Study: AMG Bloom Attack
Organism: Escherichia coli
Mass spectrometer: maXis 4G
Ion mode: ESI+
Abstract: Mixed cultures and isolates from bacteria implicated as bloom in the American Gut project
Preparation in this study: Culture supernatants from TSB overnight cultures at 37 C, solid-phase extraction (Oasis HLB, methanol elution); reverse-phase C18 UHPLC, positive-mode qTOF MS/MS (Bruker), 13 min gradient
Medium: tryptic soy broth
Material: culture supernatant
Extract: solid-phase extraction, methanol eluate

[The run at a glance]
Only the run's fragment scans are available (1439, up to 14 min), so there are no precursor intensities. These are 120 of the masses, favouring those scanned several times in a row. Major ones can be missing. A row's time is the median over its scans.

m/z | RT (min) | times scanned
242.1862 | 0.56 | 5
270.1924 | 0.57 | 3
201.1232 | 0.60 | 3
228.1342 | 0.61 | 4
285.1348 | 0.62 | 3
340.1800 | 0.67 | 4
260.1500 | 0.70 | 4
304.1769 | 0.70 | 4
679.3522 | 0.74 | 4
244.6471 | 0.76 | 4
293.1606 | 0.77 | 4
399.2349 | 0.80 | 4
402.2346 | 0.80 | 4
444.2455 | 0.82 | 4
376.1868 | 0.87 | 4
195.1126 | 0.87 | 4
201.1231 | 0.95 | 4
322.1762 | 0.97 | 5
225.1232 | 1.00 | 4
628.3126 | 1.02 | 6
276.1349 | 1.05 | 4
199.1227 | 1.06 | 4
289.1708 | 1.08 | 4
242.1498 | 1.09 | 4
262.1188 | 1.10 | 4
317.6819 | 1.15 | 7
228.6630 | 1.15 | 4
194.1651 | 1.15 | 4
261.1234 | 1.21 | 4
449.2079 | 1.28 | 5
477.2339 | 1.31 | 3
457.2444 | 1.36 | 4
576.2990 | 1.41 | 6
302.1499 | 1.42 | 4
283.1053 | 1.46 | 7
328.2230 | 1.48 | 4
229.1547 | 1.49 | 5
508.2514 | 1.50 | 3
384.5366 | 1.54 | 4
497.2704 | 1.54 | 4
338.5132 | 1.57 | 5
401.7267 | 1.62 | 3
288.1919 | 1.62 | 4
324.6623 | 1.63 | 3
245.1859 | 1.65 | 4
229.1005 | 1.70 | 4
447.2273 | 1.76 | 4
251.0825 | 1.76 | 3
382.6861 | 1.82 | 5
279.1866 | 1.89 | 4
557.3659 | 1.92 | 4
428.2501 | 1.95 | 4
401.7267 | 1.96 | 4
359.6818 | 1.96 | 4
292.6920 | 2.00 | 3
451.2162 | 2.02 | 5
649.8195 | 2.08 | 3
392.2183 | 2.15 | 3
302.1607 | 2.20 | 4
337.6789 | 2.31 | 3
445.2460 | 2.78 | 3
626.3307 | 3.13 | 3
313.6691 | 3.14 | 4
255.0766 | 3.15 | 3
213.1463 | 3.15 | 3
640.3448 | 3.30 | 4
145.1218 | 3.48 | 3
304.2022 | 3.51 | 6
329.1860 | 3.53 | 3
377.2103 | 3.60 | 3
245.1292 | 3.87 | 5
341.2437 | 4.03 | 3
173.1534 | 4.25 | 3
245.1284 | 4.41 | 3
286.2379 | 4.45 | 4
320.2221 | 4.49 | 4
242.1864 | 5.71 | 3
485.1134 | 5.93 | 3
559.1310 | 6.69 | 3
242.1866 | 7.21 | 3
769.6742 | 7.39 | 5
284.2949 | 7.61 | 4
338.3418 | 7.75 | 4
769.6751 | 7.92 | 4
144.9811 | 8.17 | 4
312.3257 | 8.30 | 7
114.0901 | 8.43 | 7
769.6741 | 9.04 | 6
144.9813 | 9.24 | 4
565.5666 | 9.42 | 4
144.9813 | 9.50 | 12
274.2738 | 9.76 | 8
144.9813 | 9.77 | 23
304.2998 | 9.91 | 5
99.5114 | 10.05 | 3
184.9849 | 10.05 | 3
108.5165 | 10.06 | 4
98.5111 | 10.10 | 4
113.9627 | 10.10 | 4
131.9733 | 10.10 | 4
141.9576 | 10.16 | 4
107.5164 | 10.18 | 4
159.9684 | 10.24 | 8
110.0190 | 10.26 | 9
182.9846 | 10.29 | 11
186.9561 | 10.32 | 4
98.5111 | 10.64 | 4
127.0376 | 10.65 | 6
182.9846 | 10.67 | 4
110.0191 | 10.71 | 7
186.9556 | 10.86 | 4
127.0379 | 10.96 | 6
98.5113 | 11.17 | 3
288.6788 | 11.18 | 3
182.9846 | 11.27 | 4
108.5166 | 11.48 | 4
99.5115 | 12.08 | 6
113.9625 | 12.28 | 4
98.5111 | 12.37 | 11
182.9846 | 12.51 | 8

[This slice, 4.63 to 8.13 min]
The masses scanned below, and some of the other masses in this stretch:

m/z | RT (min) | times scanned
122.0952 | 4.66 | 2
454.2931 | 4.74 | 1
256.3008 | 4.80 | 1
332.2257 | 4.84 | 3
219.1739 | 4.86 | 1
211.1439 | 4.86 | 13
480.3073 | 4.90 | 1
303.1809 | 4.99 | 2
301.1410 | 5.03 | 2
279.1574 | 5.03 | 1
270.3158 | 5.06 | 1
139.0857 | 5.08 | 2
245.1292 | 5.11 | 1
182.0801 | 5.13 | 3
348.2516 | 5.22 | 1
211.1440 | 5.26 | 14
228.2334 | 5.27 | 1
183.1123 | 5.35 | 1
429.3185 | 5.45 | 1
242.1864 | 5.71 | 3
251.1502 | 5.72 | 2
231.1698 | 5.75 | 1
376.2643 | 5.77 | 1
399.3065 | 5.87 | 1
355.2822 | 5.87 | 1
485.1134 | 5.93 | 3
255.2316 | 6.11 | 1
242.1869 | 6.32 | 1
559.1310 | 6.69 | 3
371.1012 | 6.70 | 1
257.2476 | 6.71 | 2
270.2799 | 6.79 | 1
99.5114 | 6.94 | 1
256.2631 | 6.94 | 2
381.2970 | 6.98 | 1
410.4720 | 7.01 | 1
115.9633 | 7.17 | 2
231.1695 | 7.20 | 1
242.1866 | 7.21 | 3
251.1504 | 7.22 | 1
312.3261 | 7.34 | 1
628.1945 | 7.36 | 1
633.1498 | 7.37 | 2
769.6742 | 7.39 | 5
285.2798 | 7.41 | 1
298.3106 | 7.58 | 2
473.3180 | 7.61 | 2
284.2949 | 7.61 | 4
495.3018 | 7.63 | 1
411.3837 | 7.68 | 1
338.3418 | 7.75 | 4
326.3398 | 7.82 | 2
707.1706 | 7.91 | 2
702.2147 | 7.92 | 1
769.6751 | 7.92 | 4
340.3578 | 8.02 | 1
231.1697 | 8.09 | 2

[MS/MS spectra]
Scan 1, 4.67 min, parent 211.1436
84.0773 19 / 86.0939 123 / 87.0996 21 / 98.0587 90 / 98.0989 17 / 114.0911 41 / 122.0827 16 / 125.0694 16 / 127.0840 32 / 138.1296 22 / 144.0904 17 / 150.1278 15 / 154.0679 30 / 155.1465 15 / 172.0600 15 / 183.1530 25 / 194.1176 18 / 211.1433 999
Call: The ion is C11H19N2O2+.

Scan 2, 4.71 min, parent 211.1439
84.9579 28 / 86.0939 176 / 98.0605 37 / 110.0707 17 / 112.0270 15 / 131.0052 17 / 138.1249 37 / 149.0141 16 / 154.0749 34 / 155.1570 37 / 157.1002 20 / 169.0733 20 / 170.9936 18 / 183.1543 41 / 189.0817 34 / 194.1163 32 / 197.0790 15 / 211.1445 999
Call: Tentative composition C11H19N2O2+.

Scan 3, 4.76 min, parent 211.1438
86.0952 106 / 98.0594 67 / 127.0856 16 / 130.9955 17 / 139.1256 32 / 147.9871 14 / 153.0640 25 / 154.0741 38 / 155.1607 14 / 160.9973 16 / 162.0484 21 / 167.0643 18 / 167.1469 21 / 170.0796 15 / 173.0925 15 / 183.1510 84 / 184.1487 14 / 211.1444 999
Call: The ion is C11H19N2O2+.

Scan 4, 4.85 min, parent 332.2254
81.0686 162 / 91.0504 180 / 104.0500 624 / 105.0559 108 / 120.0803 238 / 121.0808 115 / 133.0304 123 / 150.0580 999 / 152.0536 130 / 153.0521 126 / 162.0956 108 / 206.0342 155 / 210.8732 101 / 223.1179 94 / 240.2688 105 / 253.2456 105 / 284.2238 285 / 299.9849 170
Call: [M+H]+ of C17H33NO3S; probably Met-C12:0, CCCCCCCCCCCC(=O)NC(CCSC)C(=O)O or a near isomer. Estimated probability 0.75. Likely class: Carboxylic acids and derivatives.
Annotated peaks: 81.0686 C6H9+; 104.0500 C7H6N+; 120.0803 C8H10N+; 133.0304 C5H9O2S+ (loss of C12H25NO); 150.0580 C5H12NO2S+ (loss of C12H22O); 152.0536 C8H10NS+; 153.0521 C8H9O3+; 240.2688 C16H34N+ (loss of CO3S)
Possible structures for C17H33NO3S [M+H]+ (probability): Met-C12:0, CCCCCCCCCCCC(=O)NC(CCSC)C(=O)O (0.43); something else (0.57)

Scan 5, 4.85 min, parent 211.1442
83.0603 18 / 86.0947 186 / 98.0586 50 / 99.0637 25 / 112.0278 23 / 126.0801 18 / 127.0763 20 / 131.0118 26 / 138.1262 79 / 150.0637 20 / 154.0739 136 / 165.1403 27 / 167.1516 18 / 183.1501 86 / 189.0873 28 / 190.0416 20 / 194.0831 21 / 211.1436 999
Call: [M+H]+ of C11H18N2O2; a weak lead is Cyclo(proline-leucine), CC(C)CC1NC(=O)C2CCCN2C1=O or something close to it. Estimated probability 0.57. Likely class: Carboxylic acids and derivatives.
Annotated peaks: 83.0603 C4H7N2+ (loss of C7H12O2); 86.0947 C5H12N+ (loss of C6H7NO2); 98.0586 C5H8NO+ (loss of C6H11NO); 127.0763 C7H11O2+ (loss of C4H8N2); 138.1262 C9H16N+ (loss of C2H3NO2); 183.1501 C10H19N2O+ (loss of CO); 211.1436 C11H19N2O2+ precursor

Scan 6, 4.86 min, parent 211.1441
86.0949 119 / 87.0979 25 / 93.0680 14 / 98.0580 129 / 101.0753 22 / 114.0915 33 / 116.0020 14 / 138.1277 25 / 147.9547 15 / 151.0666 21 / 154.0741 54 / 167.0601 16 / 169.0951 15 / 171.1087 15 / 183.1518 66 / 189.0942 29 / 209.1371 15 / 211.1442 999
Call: [M+H]+ of C11H18N2O2; a weak lead is Cyclo(proline-leucine), CC(C)CC1NC(=O)C2CCCN2C1=O or something close to it. Estimated probability 0.57. Likely class: Carboxylic acids and derivatives.
Annotated peaks: 86.0949 C5H12N+ (loss of C6H7NO2); 93.0680 C7H9+ (loss of C4H10N2O2); 98.0580 C5H8NO+ (loss of C6H11NO); 114.0915 C6H12NO+ (loss of C5H7NO); 138.1277 C9H16N+ (loss of C2H3NO2); 169.0951 C8H13N2O2+ (loss of C3H6)

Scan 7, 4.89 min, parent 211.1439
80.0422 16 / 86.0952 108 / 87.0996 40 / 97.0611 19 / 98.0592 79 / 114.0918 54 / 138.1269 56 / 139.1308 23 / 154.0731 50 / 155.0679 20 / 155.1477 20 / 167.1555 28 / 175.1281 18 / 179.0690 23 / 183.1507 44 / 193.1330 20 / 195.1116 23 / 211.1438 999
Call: [M+H]+ of C11H18N2O2; a weak lead is Cyclo(proline-leucine), CC(C)CC1NC(=O)C2CCCN2C1=O or something close to it. Estimated probability 0.63. Likely class: Carboxylic acids and derivatives.
Annotated peaks: 86.0952 C5H12N+ (loss of C6H7NO2); 98.0592 C5H8NO+ (loss of C6H11NO); 114.0918 C6H12NO+ (loss of C5H7NO); 138.1269 C9H16N+ (loss of C2H3NO2); 193.1330 C11H17N2O+ (loss of H2O); 195.1116 C10H15N2O2+ (loss of CH4); 211.1438 C11H19N2O2+ precursor
Possible structures for C11H18N2O2 [M+H]+ (probability): Cyclo(proline-leucine), CC(C)CC1NC(=O)C2CCCN2C1=O (0.43); CCCCC1NC(=O)C2CCCN2C1=O (0.06); something else (0.51)

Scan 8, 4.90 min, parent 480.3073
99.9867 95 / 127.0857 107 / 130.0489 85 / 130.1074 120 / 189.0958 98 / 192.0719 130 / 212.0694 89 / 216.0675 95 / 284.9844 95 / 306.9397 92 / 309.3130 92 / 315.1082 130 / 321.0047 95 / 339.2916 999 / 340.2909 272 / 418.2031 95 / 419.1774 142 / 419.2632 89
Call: LPE 18:1, C23H46NO7P, [M+H]+; lysophosphatidylethanolamine by its class-specific fragments.
Annotated peaks: 130.0489 C5H8NO3+; 309.3130 C21H41O+ (loss of C2H6NO6P)

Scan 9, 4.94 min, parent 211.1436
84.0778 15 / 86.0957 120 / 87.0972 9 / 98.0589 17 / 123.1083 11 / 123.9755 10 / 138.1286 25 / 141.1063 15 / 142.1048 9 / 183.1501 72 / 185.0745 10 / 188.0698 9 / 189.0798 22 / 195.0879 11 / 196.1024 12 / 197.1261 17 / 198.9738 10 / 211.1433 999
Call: Tentative composition C11H19N2O2+. Estimated probability 0.87. Likely class: Carboxylic acids and derivatives.
Annotated peaks: 86.0957 C5H12N+ (loss of C6H7NO2); 98.0589 C5H8NO+ (loss of C6H11NO); 138.1286 C9H16N+ (loss of C2H3NO2); 183.1501 C10H19N2O+ (loss of CO); 197.1261 C10H17N2O2+ (loss of CH2); 211.1433 C11H19N2O2+ precursor

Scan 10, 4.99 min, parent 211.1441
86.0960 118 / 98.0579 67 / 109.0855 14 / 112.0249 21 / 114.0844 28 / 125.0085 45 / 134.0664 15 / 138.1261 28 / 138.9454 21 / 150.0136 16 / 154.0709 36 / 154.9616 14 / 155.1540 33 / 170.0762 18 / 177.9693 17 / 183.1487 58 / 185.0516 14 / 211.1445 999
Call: [M+H]+ of C11H18N2O2; a weak lead is Cyclo(proline-leucine), CC(C)CC1NC(=O)C2CCCN2C1=O or something close to it. Estimated probability 0.63. Likely class: Carboxylic acids and derivatives.
Annotated peaks: 86.0960 C5H12N+ (loss of C6H7NO2); 98.0579 C5H8NO+ (loss of C6H11NO); 138.1261 C9H16N+ (loss of C2H3NO2); 155.1540 C9H19N2+ (loss of C2O2); 183.1487 C10H19N2O+ (loss of CO); 211.1445 C11H19N2O2+ precursor
Possible structures for C11H18N2O2 [M+H]+ (probability): Cyclo(proline-leucine), CC(C)CC1NC(=O)C2CCCN2C1=O (0.43); CCCCC1NC(=O)C2CCCN2C1=O (0.06); something else (0.51)

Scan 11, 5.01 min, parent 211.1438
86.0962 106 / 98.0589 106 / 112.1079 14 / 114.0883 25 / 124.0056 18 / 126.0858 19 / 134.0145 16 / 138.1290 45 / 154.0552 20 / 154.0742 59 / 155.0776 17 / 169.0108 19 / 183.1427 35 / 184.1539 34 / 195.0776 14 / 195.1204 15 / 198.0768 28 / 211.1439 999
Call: [M+H]+ of C11H18N2O2; a weak lead is Cyclo(proline-leucine), CC(C)CC1NC(=O)C2CCCN2C1=O or something close to it.

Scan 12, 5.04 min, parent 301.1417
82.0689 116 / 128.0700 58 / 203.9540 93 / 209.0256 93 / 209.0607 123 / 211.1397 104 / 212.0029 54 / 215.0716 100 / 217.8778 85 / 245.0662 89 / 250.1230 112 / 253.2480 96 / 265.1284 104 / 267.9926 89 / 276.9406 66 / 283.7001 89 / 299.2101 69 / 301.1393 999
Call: Tentative composition C16H22NaO4+. This scan alone may not settle the call.

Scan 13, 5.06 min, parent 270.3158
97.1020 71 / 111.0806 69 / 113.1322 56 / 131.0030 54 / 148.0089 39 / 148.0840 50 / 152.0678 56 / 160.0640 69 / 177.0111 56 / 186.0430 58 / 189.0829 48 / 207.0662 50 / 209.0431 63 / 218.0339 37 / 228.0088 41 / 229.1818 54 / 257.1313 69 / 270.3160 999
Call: Tentative composition C18H40N+.

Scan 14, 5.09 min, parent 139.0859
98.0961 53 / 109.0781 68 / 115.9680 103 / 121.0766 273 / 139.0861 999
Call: Tentative composition C7H11N2O+. Estimated probability 0.70.
Annotated peaks: 121.0766 C7H9N2+ (loss of H2O); 139.0861 C7H11N2O+ precursor
Possible structures for C7H10N2O [M+H]+ (probability): [2-(methylamino)-3-pyridinyl]methanol, CNc1ncccc1CO (0.22); [2-(1H-imidazol-2-yl)cyclopropyl]methanol, OCC1CC1c1ncc[nH]1 (0.07); 3-(2-methyl-1H-imidazol-5-yl)prop-2-en-1-ol, Cc1ncc(C=CCO)[nH]1 (0.03); something else (0.68)

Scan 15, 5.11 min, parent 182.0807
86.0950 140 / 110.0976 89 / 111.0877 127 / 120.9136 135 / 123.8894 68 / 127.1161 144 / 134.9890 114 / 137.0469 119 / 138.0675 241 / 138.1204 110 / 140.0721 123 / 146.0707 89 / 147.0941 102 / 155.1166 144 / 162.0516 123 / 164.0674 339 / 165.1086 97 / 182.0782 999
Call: Tentative composition C9H12NO3+.

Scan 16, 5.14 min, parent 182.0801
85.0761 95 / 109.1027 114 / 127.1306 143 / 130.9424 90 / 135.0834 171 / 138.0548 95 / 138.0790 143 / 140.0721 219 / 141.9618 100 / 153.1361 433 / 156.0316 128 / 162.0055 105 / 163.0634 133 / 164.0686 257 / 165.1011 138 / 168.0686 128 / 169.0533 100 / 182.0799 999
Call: Tentative composition C9H12NO3+. This scan alone may not settle the call.

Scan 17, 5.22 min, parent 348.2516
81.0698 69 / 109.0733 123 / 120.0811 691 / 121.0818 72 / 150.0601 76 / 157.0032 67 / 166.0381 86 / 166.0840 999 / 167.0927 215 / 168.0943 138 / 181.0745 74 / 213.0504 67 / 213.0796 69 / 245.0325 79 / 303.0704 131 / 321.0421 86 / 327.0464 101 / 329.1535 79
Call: The ion is C21H34NO3+. Estimated probability 0.96. Likely class: Carboxylic acids and derivatives.
Annotated peaks: 81.0698 C6H9+; 120.0811 C8H10N+; 166.0840 C9H12NO2+ (loss of C12H22O)

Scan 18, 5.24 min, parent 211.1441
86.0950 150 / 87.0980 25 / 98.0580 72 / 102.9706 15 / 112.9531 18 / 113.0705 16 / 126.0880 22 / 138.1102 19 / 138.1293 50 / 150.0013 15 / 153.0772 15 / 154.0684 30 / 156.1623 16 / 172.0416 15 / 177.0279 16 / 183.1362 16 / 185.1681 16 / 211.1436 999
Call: C11H19N2O2+; most likely C11H18N2O2 as [M+H]+. No structure assigned.

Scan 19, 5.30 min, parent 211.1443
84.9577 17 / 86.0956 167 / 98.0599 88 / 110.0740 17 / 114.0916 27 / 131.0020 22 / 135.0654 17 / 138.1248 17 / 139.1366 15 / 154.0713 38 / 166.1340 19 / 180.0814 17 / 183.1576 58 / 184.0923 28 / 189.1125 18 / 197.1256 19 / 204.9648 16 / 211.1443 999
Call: C11H19N2O2+; most likely C11H18N2O2 as [M+H]+. No structure assigned. Estimated probability 0.80.
Annotated peaks: 86.0956 C5H12N+ (loss of C6H7NO2); 98.0599 C5H8NO+ (loss of C6H11NO); 114.0916 C6H12NO+ (loss of C5H7NO); 197.1256 C10H17N2O2+ (loss of CH2); 211.1443 C11H19N2O2+ precursor
Possible structures for C11H18N2O2 [M+H]+ (probability): CCCCC1NC(=O)C2CCCN2C1=O (0.06); Cyclo(proline-leucine), CC(C)CC1NC(=O)C2CCCN2C1=O (0.05); something else (0.89)

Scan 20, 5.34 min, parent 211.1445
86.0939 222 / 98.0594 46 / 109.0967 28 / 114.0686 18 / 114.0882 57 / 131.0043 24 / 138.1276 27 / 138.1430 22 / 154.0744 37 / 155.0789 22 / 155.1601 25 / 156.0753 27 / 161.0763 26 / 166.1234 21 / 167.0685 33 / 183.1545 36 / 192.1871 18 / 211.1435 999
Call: Tentative composition C11H19N2O2+.

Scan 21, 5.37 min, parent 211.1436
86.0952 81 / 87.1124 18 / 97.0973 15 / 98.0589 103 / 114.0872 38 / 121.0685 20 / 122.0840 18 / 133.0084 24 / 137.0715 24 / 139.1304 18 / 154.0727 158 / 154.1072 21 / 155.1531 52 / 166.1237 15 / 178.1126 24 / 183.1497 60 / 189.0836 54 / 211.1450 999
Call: [M+H]+ of C11H18N2O2; a weak lead is Cyclo(proline-leucine), CC(C)CC1NC(=O)C2CCCN2C1=O or something close to it. Estimated probability 0.63. Likely class: Carboxylic acids and derivatives.
Annotated peaks: 86.0952 C5H12N+ (loss of C6H7NO2); 98.0589 C5H8NO+ (loss of C6H11NO); 137.0715 C7H9N2O+ (loss of C4H10O); 155.1531 C9H19N2+ (loss of C2O2); 183.1497 C10H19N2O+ (loss of CO); 211.1450 C11H19N2O2+ precursor
Possible structures for C11H18N2O2 [M+H]+ (probability): Cyclo(proline-leucine), CC(C)CC1NC(=O)C2CCCN2C1=O (0.43); CCCCC1NC(=O)C2CCCN2C1=O (0.04); something else (0.53)

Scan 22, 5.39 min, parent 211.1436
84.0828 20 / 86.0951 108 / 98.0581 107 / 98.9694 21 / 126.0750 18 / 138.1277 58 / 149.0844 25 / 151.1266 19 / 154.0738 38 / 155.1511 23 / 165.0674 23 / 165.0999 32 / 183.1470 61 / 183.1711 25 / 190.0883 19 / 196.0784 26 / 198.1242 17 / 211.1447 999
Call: C11H19N2O2+; most likely C11H18N2O2 as [M+H]+. No structure assigned. Estimated probability 0.71. Likely class: Carboxylic acids and derivatives.
Annotated peaks: 86.0951 C5H12N+ (loss of C6H7NO2); 98.0581 C5H8NO+ (loss of C6H11NO); 138.1277 C9H16N+ (loss of C2H3NO2); 165.0999 C9H13N2O+ (loss of C2H6O); 183.1470 C10H19N2O+ (loss of CO); 211.1447 C11H19N2O2+ precursor
Possible structures for C11H18N2O2 [M+H]+ (probability): Cyclo(proline-leucine), CC(C)CC1NC(=O)C2CCCN2C1=O (0.34); CCCCC1NC(=O)C2CCCN2C1=O (0.04); something else (0.62)

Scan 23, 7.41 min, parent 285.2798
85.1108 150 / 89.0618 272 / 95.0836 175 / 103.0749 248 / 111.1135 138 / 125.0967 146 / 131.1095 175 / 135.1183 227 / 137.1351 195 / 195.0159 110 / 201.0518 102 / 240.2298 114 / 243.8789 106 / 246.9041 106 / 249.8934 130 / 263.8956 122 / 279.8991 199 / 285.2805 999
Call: Tentative composition C18H37O2+. This scan alone may not settle the call.

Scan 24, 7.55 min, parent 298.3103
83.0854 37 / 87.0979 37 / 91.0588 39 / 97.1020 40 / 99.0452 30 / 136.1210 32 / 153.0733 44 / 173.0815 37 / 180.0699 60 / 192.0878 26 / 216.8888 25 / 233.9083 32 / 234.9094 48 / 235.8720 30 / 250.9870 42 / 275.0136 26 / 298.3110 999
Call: The ion is C19H40NO+. This scan alone may not settle the call.

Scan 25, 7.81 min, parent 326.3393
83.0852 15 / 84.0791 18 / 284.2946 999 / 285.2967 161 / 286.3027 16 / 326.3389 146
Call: C21H44NO+; most likely C21H43NO as [M+H]+. No structure assigned. Estimated probability 0.97. Likely class: Fatty Acyls.
Annotated peaks: 284.2946 C18H38NO+ (loss of C3H6); 326.3389 C21H44NO+ precursor
Possible structures for C21H43NO [M+H]+ (probability): N-propan-2-yloctadecanamide, CCCCCCCCCCCCCCCCCC(=O)NC(C)C (0.33); 16-methyl-N-propan-2-ylheptadecanamide, CC(C)CCCCCCCCCCCCCCC(=O)NC(C)C (0.03); something else (0.64)

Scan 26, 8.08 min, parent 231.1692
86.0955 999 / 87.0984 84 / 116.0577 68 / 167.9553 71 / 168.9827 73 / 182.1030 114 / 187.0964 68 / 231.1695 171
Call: C11H23N2O3+; most likely C11H22N2O3 as [M+H]+. No structure assigned. Estimated probability 0.84. Likely class: Carboxylic acids and derivatives. This scan alone may not settle the call.
Annotated peaks: 86.0955 C5H12N+ (loss of C6H11NO3); 231.1695 C11H23N2O3+ precursor
Possible structures for C11H22N2O3 [M+H]+ (probability): H-Ile-Val-OH, CCC(C)C(N)C(=O)NC(C(=O)O)C(C)C (0.42); Leucylvaline, CC(C)CC(N)C(=O)NC(C(=O)O)C(C)C (0.05); something else (0.53)

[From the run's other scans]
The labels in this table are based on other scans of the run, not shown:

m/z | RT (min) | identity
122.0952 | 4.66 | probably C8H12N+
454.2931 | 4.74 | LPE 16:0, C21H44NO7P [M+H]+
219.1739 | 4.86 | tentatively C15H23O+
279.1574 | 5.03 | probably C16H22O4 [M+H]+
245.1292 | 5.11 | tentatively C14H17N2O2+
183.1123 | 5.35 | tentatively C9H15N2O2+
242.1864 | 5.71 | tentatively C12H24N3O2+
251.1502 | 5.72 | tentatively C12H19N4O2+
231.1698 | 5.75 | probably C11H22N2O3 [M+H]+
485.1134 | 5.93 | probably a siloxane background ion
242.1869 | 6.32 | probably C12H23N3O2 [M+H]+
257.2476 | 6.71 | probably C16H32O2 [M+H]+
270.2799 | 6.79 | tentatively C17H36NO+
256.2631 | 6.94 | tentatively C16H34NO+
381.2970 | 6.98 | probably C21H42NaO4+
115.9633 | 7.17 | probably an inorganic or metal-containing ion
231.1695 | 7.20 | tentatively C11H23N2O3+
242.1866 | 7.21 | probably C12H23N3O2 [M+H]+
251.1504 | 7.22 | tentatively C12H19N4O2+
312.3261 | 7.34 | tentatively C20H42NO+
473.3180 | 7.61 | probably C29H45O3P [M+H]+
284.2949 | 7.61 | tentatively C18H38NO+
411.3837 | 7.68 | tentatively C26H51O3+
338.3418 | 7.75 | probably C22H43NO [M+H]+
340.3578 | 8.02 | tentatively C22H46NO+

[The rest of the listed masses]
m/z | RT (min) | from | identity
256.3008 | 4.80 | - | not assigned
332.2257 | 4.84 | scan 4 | likely Met-C12:0 or an isomer, C17H33NO3S [M+H]+
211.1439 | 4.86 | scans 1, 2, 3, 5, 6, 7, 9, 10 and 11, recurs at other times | tentatively Cyclo(proline-leucine) or an isomer, C11H18N2O2 [M+H]+ (perhaps background, or a peak's tail)
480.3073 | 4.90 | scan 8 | LPE 18:1, C23H46NO7P [M+H]+
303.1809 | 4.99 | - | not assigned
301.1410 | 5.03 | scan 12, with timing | probably [M+Na]+ of the molecule that gives 279.1574 (C16H22O4)
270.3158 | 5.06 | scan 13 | tentatively C18H40N+
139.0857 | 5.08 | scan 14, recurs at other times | tentatively C7H11N2O+ (perhaps background, or a peak's tail)
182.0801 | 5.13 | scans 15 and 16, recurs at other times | tentatively C9H12NO3+ (perhaps background, or a peak's tail)
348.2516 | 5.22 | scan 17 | C21H34NO3+
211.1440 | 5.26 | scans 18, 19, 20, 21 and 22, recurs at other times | tentatively Cyclo(proline-leucine) or an isomer, C11H18N2O2 [M+H]+ (perhaps background, or a peak's tail)
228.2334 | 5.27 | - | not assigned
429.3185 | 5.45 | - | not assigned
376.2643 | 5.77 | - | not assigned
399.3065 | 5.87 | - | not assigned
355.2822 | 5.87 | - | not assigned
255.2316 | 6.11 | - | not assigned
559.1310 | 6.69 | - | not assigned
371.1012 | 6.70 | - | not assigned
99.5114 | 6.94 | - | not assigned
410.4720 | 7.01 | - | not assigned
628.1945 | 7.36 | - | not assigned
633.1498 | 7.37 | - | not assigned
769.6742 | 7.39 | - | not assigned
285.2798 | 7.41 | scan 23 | tentatively C18H37O2+
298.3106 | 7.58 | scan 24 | probably C19H40NO+
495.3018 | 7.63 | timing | probably [M+Na]+ of the molecule that gives 473.3180 (C29H45O3P)
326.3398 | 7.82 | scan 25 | probably C21H43NO [M+H]+
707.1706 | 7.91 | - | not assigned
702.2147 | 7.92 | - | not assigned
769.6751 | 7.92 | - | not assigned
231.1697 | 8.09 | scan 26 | probably C11H22N2O3 [M+H]+

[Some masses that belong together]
- At 5.03 min, 2 masses probably come from one molecule, C16H22O4: 279.1574 [M+H]+ and 301.1410 [M+Na]+.
- At 7.61 min, 2 masses probably come from one molecule, C29H45O3P: 473.3180 [M+H]+ and 495.3018 [M+Na]+.